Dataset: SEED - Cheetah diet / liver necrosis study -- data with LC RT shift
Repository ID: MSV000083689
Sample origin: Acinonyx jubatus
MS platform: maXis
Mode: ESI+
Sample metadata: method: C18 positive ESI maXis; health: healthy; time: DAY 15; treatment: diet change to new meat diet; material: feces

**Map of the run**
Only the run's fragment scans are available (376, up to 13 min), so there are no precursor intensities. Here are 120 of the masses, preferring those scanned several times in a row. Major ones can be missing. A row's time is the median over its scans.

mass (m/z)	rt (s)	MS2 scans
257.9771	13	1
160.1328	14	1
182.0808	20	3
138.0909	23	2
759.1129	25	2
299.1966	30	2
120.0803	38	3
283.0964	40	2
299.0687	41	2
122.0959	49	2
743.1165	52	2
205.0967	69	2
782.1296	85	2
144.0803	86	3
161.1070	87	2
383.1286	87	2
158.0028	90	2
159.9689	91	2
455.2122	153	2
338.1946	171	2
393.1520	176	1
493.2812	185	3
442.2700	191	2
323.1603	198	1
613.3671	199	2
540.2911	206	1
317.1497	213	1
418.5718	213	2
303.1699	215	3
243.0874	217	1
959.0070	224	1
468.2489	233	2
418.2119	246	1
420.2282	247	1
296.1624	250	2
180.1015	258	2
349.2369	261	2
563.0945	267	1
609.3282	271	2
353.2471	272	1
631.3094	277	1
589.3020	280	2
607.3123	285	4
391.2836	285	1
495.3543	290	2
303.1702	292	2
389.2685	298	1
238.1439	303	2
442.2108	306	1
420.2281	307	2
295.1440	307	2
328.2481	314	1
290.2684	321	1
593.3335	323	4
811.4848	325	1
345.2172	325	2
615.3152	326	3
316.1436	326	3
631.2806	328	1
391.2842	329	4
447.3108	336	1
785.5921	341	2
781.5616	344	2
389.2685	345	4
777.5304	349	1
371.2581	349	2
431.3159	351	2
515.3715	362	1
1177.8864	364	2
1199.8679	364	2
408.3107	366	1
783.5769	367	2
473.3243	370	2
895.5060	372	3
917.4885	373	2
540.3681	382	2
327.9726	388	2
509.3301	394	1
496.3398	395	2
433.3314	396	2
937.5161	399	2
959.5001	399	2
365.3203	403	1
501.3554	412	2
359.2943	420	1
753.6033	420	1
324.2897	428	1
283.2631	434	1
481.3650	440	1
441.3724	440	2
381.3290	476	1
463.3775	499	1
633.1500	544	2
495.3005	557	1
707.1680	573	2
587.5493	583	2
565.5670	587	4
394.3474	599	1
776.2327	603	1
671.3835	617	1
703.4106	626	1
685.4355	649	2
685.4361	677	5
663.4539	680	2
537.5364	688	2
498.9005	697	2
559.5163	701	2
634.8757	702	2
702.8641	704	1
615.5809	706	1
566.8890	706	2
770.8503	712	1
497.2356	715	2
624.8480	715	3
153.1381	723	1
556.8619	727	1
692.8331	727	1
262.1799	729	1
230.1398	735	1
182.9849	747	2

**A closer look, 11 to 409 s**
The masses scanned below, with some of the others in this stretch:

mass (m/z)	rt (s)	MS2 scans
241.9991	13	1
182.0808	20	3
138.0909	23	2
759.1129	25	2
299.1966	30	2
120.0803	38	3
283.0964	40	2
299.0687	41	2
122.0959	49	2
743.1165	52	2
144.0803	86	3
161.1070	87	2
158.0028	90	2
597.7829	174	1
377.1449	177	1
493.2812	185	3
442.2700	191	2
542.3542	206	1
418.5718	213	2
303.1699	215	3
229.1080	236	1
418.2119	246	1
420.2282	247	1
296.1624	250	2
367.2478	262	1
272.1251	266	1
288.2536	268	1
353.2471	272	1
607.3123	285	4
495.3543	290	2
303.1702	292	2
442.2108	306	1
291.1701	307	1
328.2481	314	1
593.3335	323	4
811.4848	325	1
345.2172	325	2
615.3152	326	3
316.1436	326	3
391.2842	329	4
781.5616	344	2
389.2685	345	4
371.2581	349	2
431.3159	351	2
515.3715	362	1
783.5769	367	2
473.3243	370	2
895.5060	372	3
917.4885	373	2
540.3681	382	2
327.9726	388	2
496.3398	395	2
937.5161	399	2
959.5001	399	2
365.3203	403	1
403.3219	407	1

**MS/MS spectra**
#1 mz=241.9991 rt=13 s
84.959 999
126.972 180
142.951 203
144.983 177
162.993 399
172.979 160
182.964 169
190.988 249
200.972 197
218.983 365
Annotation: Likely inorganic or metal-containing ion. Confidence 0.80.

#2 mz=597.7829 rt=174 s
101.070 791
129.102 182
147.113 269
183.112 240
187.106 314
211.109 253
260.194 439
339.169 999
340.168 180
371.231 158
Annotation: By mass alone: 147.113 C6H15N2O2+, 129.102 C6H13N2O+, 101.070 C4H9N2O+.

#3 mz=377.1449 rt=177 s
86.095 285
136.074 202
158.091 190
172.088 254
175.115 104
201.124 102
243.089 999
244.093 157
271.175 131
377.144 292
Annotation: [M+H]+ of C17H20N4O6, probably Riboflavin, Cc1cc2nc3c(=O)[nH]c(=O)nc-3n(CC(O)C(O)C(O)CO)c2cc1C. Confidence 0.73.
Candidates for C17H20N4O6 [M+H]+, with the chance of each: Riboflavin, Cc1cc2nc3c(=O)[nH]c(=O)nc-3n(CC(O)C(O)C(O)CO)c2cc1C 0.73 | Cc1cc2nc3[nH]c(=O)n(CC(O)C(O)C(O)CO)c(=O)c3nc2cc1C 0.06 | Cc1cc2nc(-c3nnco3)c(=O)n(CC(O)C(O)C(O)CO)c2cc1C 0.03 | none of these 0.18
Annotated peaks: 86.095: C5H12N+ | 172.088: C12H12O+• | 201.124: C9H17N2O3+ | 243.089: C14H13NO3+• | 377.144: precursor

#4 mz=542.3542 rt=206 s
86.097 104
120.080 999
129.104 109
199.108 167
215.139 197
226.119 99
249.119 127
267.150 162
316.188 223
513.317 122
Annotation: Best ion formula, uncertain: C26H48N5O7+. The call may need more than this one scan. Confidence 0.72.
Annotated peaks: 86.097: C5H12N+ | 120.080: C8H10N+ | 215.139: C10H19N2O3+ | 249.119: C8H17N4O5+ | 267.150: C17H19N2O+

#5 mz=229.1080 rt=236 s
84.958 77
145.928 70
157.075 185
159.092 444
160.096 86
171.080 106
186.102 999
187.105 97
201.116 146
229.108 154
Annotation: Best ion formula, uncertain: C12H13N4O+. The call may need more than this one scan. Confidence 0.84.
Annotated peaks: 159.092: C10H11N2+ (loss of C2H2N2O) | 186.102: C11H12N3+ (loss of HNCO) | 229.108: precursor

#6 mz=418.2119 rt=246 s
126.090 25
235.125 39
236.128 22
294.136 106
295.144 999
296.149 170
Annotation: Unassigned.

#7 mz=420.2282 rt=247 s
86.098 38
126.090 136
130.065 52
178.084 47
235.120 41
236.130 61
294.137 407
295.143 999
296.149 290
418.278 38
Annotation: Best ion formula, uncertain: C25H30N3O3+. Confidence 0.71.
Annotated peaks: 130.065: C9H8N+ | 294.137: C18H18N2O2+• | 295.143: C18H19N2O2+

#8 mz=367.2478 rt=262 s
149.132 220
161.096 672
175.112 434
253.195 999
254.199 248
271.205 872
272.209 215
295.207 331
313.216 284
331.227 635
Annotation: [M+H]+ of C21H34O5; best candidate, uncertain: Cortolone, CC12CCC(O)CC1CCC1C2C(=O)CC2(C)C1CCC2(O)C(O)CO. Confidence 0.55.
Candidates for C21H34O5 [M+H]+, with the chance of each: Cortolone, CC12CCC(O)CC1CCC1C2C(=O)CC2(C)C1CCC2(O)C(O)CO 0.55 | none of these 0.45
Annotated peaks: 149.132: C11H17+ | 161.096: C11H13O+ | 175.112: C12H15O+ | 253.195: C19H25+ | 271.205: C19H27O+ | 313.216: C21H29O2+ (loss of 3 H2O) | 331.227: C21H31O3+ (loss of 2 H2O)

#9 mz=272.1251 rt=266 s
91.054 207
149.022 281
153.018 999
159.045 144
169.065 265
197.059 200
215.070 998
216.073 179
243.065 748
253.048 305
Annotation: Reads as calcium adduct ion (CaC8H23N3O3Na+). Confidence 0.51.

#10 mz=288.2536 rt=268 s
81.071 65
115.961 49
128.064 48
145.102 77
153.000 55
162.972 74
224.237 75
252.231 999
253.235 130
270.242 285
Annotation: Ion C16H34NO3+, likely [M+H]+ of C16H33NO3; structure open. A better scan would help confirm this. Confidence 0.87.
Annotated peaks: 224.237: C15H30N+ (loss of CH2O2 + H2O) | 252.231: C16H30NO+ (loss of 2 H2O) | 270.242: C16H32NO2+ (loss of H2O)

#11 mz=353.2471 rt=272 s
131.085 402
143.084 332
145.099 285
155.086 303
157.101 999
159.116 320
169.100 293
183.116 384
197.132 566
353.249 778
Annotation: Formula candidates: C24H33O2+ 0.76. If C24H33O2+: assigned ions: 197.132 C15H17+, 183.116 C14H15+, 169.100 C13H13+, 159.116 C12H15+, 157.101 C12H13+, 155.086 C12H11+, 143.084 C11H11+, 131.085 C10H11+.

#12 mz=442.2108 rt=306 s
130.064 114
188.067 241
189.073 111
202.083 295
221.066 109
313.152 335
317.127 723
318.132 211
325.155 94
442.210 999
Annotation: Ion C25H29N3NaO3+, likely [M+Na]+ of C25H29N3O3; structure open. Confidence 0.77.
Annotated peaks: 130.064: C9H8N+ | 188.067: C9H11NNaO2+ | 202.083: C10H13NNaO2+ | 317.127: C20H17N2O2+ | 442.210: precursor

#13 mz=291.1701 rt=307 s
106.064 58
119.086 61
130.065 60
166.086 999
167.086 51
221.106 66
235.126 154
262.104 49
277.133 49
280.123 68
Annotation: Best ion formula, uncertain: C16H23N2O3+. May be an in-source fragment. Confidence 0.60.
Annotated peaks: 119.086: C9H11+ | 130.065: C9H8N+ | 166.086: C9H12NO2+ | 221.106: C15H13N2+

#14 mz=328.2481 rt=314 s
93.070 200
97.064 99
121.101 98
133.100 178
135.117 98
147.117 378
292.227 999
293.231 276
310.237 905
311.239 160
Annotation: A weak lead: NAE 16:2;O2, C18H33NO4, [M+H]+. Confidence 0.64.
Annotated peaks: 93.070: C7H9+ | 97.064: C6H9O+ | 121.101: C9H13+ | 133.100: C10H13+ | 135.117: C10H15+ | 147.117: C11H15+ | 292.227: C18H30NO2+ (loss of 2 H2O) | 310.237: C18H32NO3+ (loss of H2O)

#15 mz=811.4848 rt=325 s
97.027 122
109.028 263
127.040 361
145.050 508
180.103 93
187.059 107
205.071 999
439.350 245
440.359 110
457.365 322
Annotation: Ion C43H71O14+, likely [M+H]+ of C43H70O14; structure open. A better scan would help confirm this. Confidence 0.82.
Annotated peaks: 97.027: C5H5O2+ | 109.028: C6H5O2+ | 127.040: C6H7O3+ | 145.050: C6H9O4+ | 187.059: C8H11O5+ | 205.071: C8H13O6+ | 457.365: C30H49O3+

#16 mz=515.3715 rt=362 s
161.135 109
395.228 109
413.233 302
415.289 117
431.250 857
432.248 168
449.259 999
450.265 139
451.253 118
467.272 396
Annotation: Best ion formula, uncertain: C32H51O5+. A better scan would help confirm this. Some main peaks are unassigned, so the spectrum may be mixed.

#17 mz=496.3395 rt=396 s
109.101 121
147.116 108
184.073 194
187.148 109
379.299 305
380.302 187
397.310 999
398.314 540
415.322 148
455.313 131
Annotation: Best ion formula, uncertain: C24H51NO7P+. Confidence 0.58.
Annotated peaks: 109.101: C8H13+ | 147.116: C11H15+ | 184.073: C5H15NO4P+ | 187.148: C14H19+ | 455.313: C22H48O7P+ (loss of C2H3N)

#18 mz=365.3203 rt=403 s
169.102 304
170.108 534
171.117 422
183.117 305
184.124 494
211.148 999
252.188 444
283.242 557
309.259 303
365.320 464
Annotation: Best ion formula, uncertain: C27H41+. Confidence 0.75.
Candidates, with the chance of each: Cc1cc2c(c3c1C(C(C)CCCC(C)C)CC3)CCC1CC(O)CCC21C as [M+H-H2O]+ 0.09 | Cc1c2c(cc3c1CCC1(C)C3CCC1C(C)CCCC(C)C)C=CCC2 as [M+H]+ 0.05 | none of these 0.86
Annotated peaks: 170.108: C13H14+• | 171.117: C13H15+ | 183.117: C14H15+ | 184.124: C14H16+• | 211.148: C16H19+ | 252.188: C19H24+• | 283.242: C21H31+ (loss of C6H10) | 365.320: precursor

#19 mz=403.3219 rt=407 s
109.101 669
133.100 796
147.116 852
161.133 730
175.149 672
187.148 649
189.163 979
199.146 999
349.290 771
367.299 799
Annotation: Best ion formula, uncertain: C26H43O3+.

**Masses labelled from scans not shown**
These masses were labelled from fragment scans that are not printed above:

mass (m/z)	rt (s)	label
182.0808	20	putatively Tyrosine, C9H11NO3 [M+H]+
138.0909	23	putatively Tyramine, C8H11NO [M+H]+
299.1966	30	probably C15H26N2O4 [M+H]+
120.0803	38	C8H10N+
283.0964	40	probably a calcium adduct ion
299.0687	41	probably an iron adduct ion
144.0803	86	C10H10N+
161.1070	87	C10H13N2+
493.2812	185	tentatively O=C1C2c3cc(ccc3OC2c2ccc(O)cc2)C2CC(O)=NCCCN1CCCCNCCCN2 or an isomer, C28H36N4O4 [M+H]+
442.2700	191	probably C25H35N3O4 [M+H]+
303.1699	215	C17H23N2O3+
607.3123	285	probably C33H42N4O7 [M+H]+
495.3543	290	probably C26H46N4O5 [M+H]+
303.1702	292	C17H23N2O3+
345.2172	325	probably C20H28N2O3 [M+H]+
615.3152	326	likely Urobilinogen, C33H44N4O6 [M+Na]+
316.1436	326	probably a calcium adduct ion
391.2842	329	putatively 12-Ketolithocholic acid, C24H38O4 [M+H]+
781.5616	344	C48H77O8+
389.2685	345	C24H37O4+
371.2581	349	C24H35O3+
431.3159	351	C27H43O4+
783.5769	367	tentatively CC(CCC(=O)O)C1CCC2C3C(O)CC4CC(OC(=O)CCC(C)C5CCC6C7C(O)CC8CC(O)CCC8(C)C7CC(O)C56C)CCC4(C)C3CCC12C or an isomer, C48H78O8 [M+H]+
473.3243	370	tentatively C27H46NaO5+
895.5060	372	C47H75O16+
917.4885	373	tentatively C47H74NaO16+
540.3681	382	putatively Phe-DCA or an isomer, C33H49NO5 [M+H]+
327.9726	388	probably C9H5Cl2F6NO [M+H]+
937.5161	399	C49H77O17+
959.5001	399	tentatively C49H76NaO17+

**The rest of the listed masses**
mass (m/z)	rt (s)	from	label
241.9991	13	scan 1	probably an inorganic or metal-containing ion
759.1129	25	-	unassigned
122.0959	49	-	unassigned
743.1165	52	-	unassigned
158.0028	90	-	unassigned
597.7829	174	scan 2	unassigned
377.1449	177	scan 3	likely Riboflavin, C17H20N4O6 [M+H]+
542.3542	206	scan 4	tentatively C26H48N5O7+
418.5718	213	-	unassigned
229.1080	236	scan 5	tentatively C12H13N4O+
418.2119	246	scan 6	unassigned
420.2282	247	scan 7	tentatively C25H30N3O3+
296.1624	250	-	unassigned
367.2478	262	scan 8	tentatively Cortolone, C21H34O5 [M+H]+
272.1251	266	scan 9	probably a calcium adduct ion
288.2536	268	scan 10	probably C16H33NO3 [M+H]+
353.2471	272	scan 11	unassigned
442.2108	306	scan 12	probably C25H29N3O3 [M+Na]+
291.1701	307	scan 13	tentatively C16H23N2O3+
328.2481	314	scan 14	tentatively NAE 16:2;O2, C18H33NO4 [M+H]+
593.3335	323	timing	probably [M+H]+ of the molecule that gives 615.3152 (likely Urobilinogen)
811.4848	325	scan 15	probably C43H70O14 [M+H]+
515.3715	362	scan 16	tentatively C32H51O5+ (the spectrum may be mixed)
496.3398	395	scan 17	tentatively C24H51NO7P+
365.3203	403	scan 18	tentatively C27H41+
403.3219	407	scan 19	tentatively C26H43O3+

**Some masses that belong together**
- At 326 s, 2 masses probably come from one molecule, likely Urobilinogen (C33H44N4O6): 615.3152 [M+Na]+ and 593.3335 [M+H]+.